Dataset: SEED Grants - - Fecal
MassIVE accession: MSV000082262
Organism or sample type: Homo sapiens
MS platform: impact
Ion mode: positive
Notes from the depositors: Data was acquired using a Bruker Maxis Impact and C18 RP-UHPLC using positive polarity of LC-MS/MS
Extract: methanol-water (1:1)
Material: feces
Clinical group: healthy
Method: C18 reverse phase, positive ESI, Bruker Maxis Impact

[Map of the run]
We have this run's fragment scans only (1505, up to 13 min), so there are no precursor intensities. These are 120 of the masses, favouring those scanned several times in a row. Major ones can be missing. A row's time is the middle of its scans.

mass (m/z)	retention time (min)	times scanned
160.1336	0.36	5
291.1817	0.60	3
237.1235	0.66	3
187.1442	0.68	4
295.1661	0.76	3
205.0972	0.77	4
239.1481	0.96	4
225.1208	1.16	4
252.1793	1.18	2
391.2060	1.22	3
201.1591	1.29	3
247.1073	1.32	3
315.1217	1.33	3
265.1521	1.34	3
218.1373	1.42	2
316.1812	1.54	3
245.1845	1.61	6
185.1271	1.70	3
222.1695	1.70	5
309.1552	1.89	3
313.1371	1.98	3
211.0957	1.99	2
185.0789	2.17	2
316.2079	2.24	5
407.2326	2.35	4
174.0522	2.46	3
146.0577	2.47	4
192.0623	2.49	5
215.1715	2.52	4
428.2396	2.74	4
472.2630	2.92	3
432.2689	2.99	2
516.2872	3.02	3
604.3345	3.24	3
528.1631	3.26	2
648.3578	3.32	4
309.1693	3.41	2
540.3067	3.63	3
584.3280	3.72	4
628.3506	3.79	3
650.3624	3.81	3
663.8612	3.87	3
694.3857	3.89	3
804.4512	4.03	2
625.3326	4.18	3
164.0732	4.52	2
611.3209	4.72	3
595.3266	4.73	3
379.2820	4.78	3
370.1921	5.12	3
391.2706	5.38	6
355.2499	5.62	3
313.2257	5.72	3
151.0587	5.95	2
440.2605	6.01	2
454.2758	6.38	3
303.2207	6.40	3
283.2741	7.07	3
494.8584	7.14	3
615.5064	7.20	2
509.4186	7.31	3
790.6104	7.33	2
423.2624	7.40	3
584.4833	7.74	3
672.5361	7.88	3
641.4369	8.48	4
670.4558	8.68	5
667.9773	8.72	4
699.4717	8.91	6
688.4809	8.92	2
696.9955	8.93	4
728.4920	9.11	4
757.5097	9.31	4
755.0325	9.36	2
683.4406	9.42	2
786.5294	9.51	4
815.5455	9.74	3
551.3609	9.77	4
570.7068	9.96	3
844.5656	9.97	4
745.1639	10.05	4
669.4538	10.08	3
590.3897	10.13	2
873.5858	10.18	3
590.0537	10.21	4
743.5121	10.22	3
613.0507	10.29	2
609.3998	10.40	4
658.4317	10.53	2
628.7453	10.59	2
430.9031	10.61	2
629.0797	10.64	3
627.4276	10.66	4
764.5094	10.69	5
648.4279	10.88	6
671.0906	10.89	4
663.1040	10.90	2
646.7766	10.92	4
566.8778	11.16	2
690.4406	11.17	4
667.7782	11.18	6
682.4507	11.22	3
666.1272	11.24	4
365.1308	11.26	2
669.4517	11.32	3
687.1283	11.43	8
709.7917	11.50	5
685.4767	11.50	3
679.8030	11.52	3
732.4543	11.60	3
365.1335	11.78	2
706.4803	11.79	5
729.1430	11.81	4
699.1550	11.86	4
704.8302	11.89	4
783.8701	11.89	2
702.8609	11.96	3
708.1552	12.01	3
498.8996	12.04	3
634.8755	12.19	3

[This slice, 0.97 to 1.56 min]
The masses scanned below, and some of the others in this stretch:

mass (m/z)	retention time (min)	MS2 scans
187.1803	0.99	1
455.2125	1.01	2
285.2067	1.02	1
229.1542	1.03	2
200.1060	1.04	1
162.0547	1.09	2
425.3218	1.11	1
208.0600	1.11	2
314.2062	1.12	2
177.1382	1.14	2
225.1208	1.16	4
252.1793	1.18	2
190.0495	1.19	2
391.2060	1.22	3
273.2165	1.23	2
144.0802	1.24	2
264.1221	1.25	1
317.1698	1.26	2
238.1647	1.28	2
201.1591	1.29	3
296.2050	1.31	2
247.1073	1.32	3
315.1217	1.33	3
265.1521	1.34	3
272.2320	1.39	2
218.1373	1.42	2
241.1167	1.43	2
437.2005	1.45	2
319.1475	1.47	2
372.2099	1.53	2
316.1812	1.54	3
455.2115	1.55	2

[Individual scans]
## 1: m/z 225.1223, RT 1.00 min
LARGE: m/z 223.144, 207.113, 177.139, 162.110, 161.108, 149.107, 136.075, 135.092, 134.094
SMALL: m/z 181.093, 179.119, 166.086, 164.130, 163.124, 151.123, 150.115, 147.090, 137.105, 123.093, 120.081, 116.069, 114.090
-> Tentative composition C11H17N2O3+.
Annotated peaks:
- 207.113 C11H15N2O2+ loss of H2O
- 179.119 C10H15N2O+ loss of CH2O2
- 166.086 C9H12NO2+ loss of C2H5NO
- 163.124 C10H15N2+ loss of CH2O3
- 161.108 C10H13N2+ loss of CH2O2 + H2O
- 151.123 C9H15N2+ loss of C2H2O3
- 149.107 C9H13N2+ loss of C2H4O3
- 136.075 C8H10NO+ loss of C3H7NO2
- 135.092 C8H11N2+ loss of C3H6O3
- 123.093 C7H11N2+
- 120.081 C8H10N+
- 116.069 C5H10NO2+
- 114.090 C6H12NO+

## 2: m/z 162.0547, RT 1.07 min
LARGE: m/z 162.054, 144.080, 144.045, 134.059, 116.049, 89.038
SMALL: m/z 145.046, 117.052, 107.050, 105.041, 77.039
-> The ion is C9H8NO2+. Likely class: Quinolines and derivatives. Possibly formed in the source.
Annotated peaks:
- 162.054 C9H8NO2+ (precursor)
- 144.045 C9H6NO+ loss of H2O
- 134.059 C8H8NO+ loss of CO
- 116.049 C8H6N+ loss of CH2O2
- 107.050 C7H7O+ loss of C2HNO
- 89.038 C7H5+ loss of C2H3NO2
- 77.039 C6H5+ loss of C3H3NO2

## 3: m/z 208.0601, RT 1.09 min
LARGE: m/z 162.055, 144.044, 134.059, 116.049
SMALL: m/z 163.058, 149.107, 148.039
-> Ion C10H10NO4+, likely [M+H]+ of C10H9NO4; structure open.
Candidates for C10H9NO4 [M+H]+, with the chance of each:
- 2-(7-hydroxy-2-oxo-1,3-dihydroindol-3-yl)acetic acid, O=C(O)CC1C(=O)Nc2c(O)cccc21, p=0.14
- 2-(6-hydroxy-2-oxo-1,3-dihydroindol-3-yl)acetic acid, O=C(O)CC1C(=O)Nc2cc(O)ccc21, p=0.05
- 2-(5-hydroxy-2-oxo-1,3-dihydroindol-3-yl)acetic acid, O=C(O)CC1C(=O)Nc2ccc(O)cc21 (in silico), p=0.03
- other, p=0.78
Annotated peaks:
- 162.055 C9H8NO2+ loss of CH2O2
- 148.039 C8H6NO2+ loss of C2H4O2
- 144.044 C9H6NO+ loss of CH2O2 + H2O
- 134.059 C8H8NO+ loss of C2H2O3
- 116.049 C8H6N+ loss of C2H4O4

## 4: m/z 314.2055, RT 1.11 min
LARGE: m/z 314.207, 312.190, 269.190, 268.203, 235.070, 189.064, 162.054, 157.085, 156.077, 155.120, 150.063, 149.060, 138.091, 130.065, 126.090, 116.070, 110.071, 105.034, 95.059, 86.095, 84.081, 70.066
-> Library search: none. Ranked ion formulas (unconfirmed): C15H28N3O4+, score 0.25. Low-mass fragments fit 155.120 C8H15N2O+, 116.070 C5H10NO2+, 86.095 C5H12N+, 84.081 C5H10N+, 70.066 C4H8N+.

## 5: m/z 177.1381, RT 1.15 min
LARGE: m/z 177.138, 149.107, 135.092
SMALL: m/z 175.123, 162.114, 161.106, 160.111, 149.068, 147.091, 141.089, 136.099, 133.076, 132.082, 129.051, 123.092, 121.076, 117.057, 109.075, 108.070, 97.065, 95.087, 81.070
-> Ion C11H17N2+, likely [M+H]+ of C11H16N2; structure open.
Annotated peaks:
- 177.138 C11H17N2+ (precursor)
- 161.106 C10H13N2+ loss of CH4
- 160.111 C11H14N+ loss of NH3
- 149.107 C9H13N2+ loss of C2H4
- 147.091 C9H11N2+ loss of C2H6
- 135.092 C8H11N2+ loss of C3H6
- 133.076 C8H9N2+ loss of C3H8
- 132.082 C9H10N+ loss of C2H7N
- 123.092 C7H11N2+ loss of C4H6
- 121.076 C7H9N2+ loss of C4H8
- 95.087 C7H11+ loss of C4H6N2
- 81.070 C6H9+ loss of C5H8N2

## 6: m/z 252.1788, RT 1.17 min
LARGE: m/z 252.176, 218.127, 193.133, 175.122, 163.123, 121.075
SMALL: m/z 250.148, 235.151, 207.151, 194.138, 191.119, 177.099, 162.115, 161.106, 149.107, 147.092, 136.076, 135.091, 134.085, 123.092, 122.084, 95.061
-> Ion C12H22N5O+, likely [M+H]+ of C12H21N5O; structure open.
Annotated peaks:
- 193.133 C11H17N2O+ loss of CH5N3
- 191.119 C11H15N2O+ loss of CH7N3
- 175.122 C11H15N2+ loss of CH7N3O
- 163.123 C10H15N2+ loss of C2H7N3O
- 161.106 C10H13N2+ loss of C2H9N3O
- 149.107 C9H13N2+
- 147.092 C9H11N2+
- 136.076 C8H10NO+
- 135.091 C8H11N2+
- 123.092 C7H11N2+
- 121.075 C7H9N2+
- 95.061 C5H7N2+

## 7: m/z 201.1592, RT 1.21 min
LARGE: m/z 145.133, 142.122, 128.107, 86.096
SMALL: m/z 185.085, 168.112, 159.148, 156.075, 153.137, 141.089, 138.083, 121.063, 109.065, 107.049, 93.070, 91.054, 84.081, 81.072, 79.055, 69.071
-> Level 3: C10H20N2O2 | [M+H]+ | CCC(=O)NCCCCCNC(C)=O or isomer.
Annotated peaks:
- 159.148 C8H19N2O+ loss of C2H2O
- 145.133 C7H17N2O+ loss of C3H4O
- 142.122 C8H16NO+ loss of C2H5NO
- 128.107 C7H14NO+ loss of C3H7NO
- 86.096 C5H12N+
- 84.081 C5H10N+
- 69.071 C5H9+

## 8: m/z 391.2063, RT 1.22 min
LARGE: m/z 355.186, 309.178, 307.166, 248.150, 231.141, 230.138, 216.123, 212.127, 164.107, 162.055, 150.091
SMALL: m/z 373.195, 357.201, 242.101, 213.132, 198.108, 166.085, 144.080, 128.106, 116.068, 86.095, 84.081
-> Ion C17H31N2O8+, likely [M+H]+ of C17H30N2O8; structure open. Likely class: Carboxylic acids and derivatives.
Candidates for C17H30N2O8 [M+H]+, with the chance of each:
- CC(C)CC(NCC(=O)C(O)C(O)C(O)CO)C(=O)N1CCCC1C(=O)O (in silico), p=0.12
- CCC(C)C(NCC(=O)C(O)C(O)C(O)CO)C(=O)N1CCCC1C(=O)O (in silico), p=0.04
- other, p=0.84
Annotated peaks:
- 373.195 C17H29N2O7+ loss of H2O
- 355.186 C17H27N2O6+ loss of 2 H2O
- 307.166 C16H23N2O4+
- 248.150 C11H22NO5+
- 242.101 C11H16NO5+
- 230.138 C11H20NO4+
- 216.123 C10H18NO4+
- 212.127 C11H18NO3+
- 166.085 C9H12NO2+
- 164.107 C10H14NO+
- 162.055 C9H8NO2+
- 150.091 C9H12NO+
- 144.080 C10H10N+
- 128.106 C7H14NO+
- 86.095 C5H12N+
- 84.081 C5H10N+

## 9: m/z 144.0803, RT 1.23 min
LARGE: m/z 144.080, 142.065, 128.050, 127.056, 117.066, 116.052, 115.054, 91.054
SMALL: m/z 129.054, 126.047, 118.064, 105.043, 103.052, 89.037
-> The ion is C10H10N+.
Annotated peaks:
- 144.080 C10H10N+ (precursor)
- 128.050 C9H6N+ loss of CH4
- 127.056 C10H7+ loss of NH3
- 118.064 C8H8N+ loss of C2H2
- 115.054 C9H7+ loss of CH3N
- 91.054 C7H7+ loss of C3H3N
- 89.037 C7H5+ loss of C3H5N

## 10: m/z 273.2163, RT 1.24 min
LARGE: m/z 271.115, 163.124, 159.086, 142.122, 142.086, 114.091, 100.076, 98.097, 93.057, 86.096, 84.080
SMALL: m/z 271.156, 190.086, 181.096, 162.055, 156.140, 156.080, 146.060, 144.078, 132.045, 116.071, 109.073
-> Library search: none. Ranked ion formulas (unconfirmed): C14H29N2O3+, score 0.18. Low-mass fragments fit 116.071 C5H10NO2+, 98.097 C6H12N+, 86.096 C5H12N+, 84.080 C5H10N+.

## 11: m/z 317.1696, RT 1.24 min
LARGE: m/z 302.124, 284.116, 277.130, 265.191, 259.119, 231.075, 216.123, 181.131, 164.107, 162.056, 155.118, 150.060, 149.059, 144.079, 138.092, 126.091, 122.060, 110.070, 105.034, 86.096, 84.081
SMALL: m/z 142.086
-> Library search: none. No formula scored well. Losses from the precursor: C6H10O5 to 155.118. Low-mass fragments fit 86.096 C5H12N+, 84.081 C5H10N+.

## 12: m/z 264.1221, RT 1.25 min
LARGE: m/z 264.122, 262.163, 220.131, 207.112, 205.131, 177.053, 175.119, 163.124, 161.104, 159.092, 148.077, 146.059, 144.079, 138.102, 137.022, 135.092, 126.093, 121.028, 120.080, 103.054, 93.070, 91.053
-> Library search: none. No formula scored well. Losses from the precursor: CO2 to 220.131.

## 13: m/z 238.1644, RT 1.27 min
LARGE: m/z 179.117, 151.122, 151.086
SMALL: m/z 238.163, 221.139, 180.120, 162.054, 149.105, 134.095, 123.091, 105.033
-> Tentatively Argvalin, CC(C)c1ncc(CCCN=C(N)N)[nH]c1=O (C11H19N5O, [M+H]+).
Candidates for C11H19N5O [M+H]+, with the chance of each:
- Argvalin, CC(C)c1ncc(CCCN=C(N)N)[nH]c1=O, p=0.53
- other, p=0.47
Annotated peaks:
- 179.117 C10H15N2O+ loss of CH5N3
- 151.122 C9H15N2+ loss of C2H5N3O
- 134.095 C9H12N+
- 123.091 C7H11N2+
- 105.033 C7H5O+

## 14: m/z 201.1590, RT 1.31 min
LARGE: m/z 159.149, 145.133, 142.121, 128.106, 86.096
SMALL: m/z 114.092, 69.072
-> [M+H]+ of C10H20N2O2; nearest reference CCC(=O)NCCCCCNC(C)=O, or a close isomer.
Annotated peaks:
- 159.149 C8H19N2O+ loss of C2H2O
- 145.133 C7H17N2O+ loss of C3H4O
- 142.121 C8H16NO+ loss of C2H5NO
- 128.106 C7H14NO+ loss of C3H7NO
- 114.092 C6H12NO+ loss of C4H9NO
- 86.096 C5H12N+
- 69.072 C5H9+

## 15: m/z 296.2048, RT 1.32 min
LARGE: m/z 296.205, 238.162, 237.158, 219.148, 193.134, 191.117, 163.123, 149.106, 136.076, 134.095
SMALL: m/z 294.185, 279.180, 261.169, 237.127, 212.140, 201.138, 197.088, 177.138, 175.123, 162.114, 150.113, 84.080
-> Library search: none. Ranked ion formulas (unconfirmed): C13H30NO6+, score 0.12. Low-mass fragments fit 84.080 C5H10N+.

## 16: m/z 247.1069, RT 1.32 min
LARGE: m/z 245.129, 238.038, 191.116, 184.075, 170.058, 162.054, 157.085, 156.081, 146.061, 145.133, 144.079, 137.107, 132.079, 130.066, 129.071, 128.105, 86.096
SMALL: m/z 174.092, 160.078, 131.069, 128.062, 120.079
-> Ion C13H15N2O3+, likely [M+H]+ of C13H14N2O3; structure open.
Annotated peaks:
- 184.075 C12H10NO+ loss of CH5NO2
- 174.092 C11H12NO+ loss of C2H3NO2
- 170.058 C11H8NO+ loss of C2H7NO2
- 162.054 C9H8NO2+ loss of C4H7NO
- 156.081 C11H10N+ loss of C2H5NO3
- 146.061 C9H8NO+
- 130.066 C9H8N+
- 129.071 C10H9+

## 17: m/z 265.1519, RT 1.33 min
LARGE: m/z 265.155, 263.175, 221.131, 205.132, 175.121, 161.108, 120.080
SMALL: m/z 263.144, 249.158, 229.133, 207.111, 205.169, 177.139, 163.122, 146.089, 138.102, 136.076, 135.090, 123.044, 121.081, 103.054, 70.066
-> Tentative composition C14H21N2O3+. This scan alone may not settle the call.
Annotated peaks:
- 265.155 C14H21N2O3+ (precursor)
- 229.133 C14H17N2O+ loss of 2 H2O
- 221.131 C12H17N2O2+ loss of C2H4O
- 207.111 C11H15N2O2+ loss of C3H6O
- 205.132 C12H17N2O+ loss of C2H4O2
- 177.139 C11H17N2+ loss of C3H4O3
- 163.122 C10H15N2+
- 161.108 C10H13N2+
- 136.076 C8H10NO+
- 135.090 C8H11N2+
- 123.044 C7H7O2+
- 120.080 C8H10N+
- 103.054 C8H7+
- 70.066 C4H8N+

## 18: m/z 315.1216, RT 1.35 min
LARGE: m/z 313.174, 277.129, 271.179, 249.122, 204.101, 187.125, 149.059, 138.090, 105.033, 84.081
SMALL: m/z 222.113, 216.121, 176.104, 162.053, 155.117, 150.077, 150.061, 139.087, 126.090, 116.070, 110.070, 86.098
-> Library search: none. No formula scored well. Low-mass fragments fit 116.070 C5H10NO2+, 86.098 C5H12N+, 84.081 C5H10N+.

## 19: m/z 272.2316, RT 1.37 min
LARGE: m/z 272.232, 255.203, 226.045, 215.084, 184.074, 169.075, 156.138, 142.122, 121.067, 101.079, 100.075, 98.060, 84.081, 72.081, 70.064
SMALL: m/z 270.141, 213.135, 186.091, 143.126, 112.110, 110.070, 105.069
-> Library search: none. Ranked ion formulas (unconfirmed): C14H30N3O2+, score 0.54. Top candidate: [M+H]+ of C14H29N3O2. Under C14H30N3O2+: fragment formulas: 156.138 C9H18NO+, 142.122 C8H16NO+, 121.067 C8H9O+, 110.070 C5H8N3+, 105.069 C8H9+, 100.075 C5H10NO+, 98.060 C5H8NO+, 84.081 C5H10N+, 72.081 C4H10N+, 70.064 C4H8N+. Losses from the precursor: NH3 to 255.203.

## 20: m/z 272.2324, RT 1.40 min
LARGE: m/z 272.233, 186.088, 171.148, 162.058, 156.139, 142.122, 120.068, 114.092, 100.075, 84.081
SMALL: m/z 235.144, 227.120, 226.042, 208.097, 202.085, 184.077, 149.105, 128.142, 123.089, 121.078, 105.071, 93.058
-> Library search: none. Ranked ion formulas (unconfirmed): C14H30N3O2+, score 0.66. Top candidate: [M+H]+ of C14H29N3O2. Under C14H30N3O2+: fragment formulas: 171.148 C9H19N2O+, 156.139 C9H18NO+, 142.122 C8H16NO+, 121.078 C7H9N2+, 114.092 C6H12NO+, 105.071 C8H9+, 100.075 C5H10NO+, 84.081 C5H10N+.

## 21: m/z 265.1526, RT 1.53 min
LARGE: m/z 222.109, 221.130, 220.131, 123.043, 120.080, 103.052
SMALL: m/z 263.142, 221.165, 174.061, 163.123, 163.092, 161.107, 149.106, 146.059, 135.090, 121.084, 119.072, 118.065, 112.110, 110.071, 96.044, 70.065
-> Ion C14H21N2O3+, likely [M+H]+ of C14H20N2O3; structure open. This scan alone may not settle the call.
Annotated peaks:
- 221.165 C13H21N2O+ loss of CO2
- 221.130 C12H17N2O2+ loss of C2H4O
- 163.123 C10H15N2+
- 161.107 C10H13N2+
- 149.106 C9H13N2+
- 146.059 C9H8NO+
- 123.043 C7H7O2+
- 120.080 C8H10N+
- 119.072 C5H11O3+
- 118.065 C8H8N+
- 103.052 C3H7N2O2+
- 96.044 C5H6NO+
- 70.065 C4H8N+

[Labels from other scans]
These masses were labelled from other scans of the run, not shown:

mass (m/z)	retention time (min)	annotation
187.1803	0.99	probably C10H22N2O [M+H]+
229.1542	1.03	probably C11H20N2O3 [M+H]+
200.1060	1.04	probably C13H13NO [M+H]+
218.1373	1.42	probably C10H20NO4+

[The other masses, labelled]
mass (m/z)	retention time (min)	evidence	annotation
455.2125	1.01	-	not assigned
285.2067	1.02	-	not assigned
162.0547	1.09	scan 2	C9H8NO2+
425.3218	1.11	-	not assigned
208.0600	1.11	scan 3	probably C10H9NO4 [M+H]+
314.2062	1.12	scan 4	not assigned
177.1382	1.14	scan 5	probably C11H16N2 [M+H]+
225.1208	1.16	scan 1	tentatively C11H17N2O3+
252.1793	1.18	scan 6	probably C12H21N5O [M+H]+
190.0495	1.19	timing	probably [M+H-H2O]+ of the molecule that gives 208.0600 (C10H9NO4)
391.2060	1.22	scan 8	probably C17H30N2O8 [M+H]+
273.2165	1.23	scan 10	not assigned
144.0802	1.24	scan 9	C10H10N+
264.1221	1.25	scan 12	not assigned
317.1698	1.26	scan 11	not assigned
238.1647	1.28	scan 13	tentatively Argvalin, C11H19N5O [M+H]+
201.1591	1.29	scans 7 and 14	tentatively CCC(=O)NCCCCCNC(C)=O or an isomer, C10H20N2O2 [M+H]+
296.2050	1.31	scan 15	not assigned
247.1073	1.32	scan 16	probably C13H14N2O3 [M+H]+
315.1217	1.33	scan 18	not assigned
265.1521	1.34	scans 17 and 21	probably C14H20N2O3 [M+H]+
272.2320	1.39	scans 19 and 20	not assigned
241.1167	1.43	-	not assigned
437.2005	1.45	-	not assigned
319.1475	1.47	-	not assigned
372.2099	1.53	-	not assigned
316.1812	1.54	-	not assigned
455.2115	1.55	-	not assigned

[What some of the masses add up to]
- At 1.11 min, 2 masses probably come from one molecule, C10H9NO4: 208.0600 [M+H]+ and 190.0495 [M+H-H2O]+.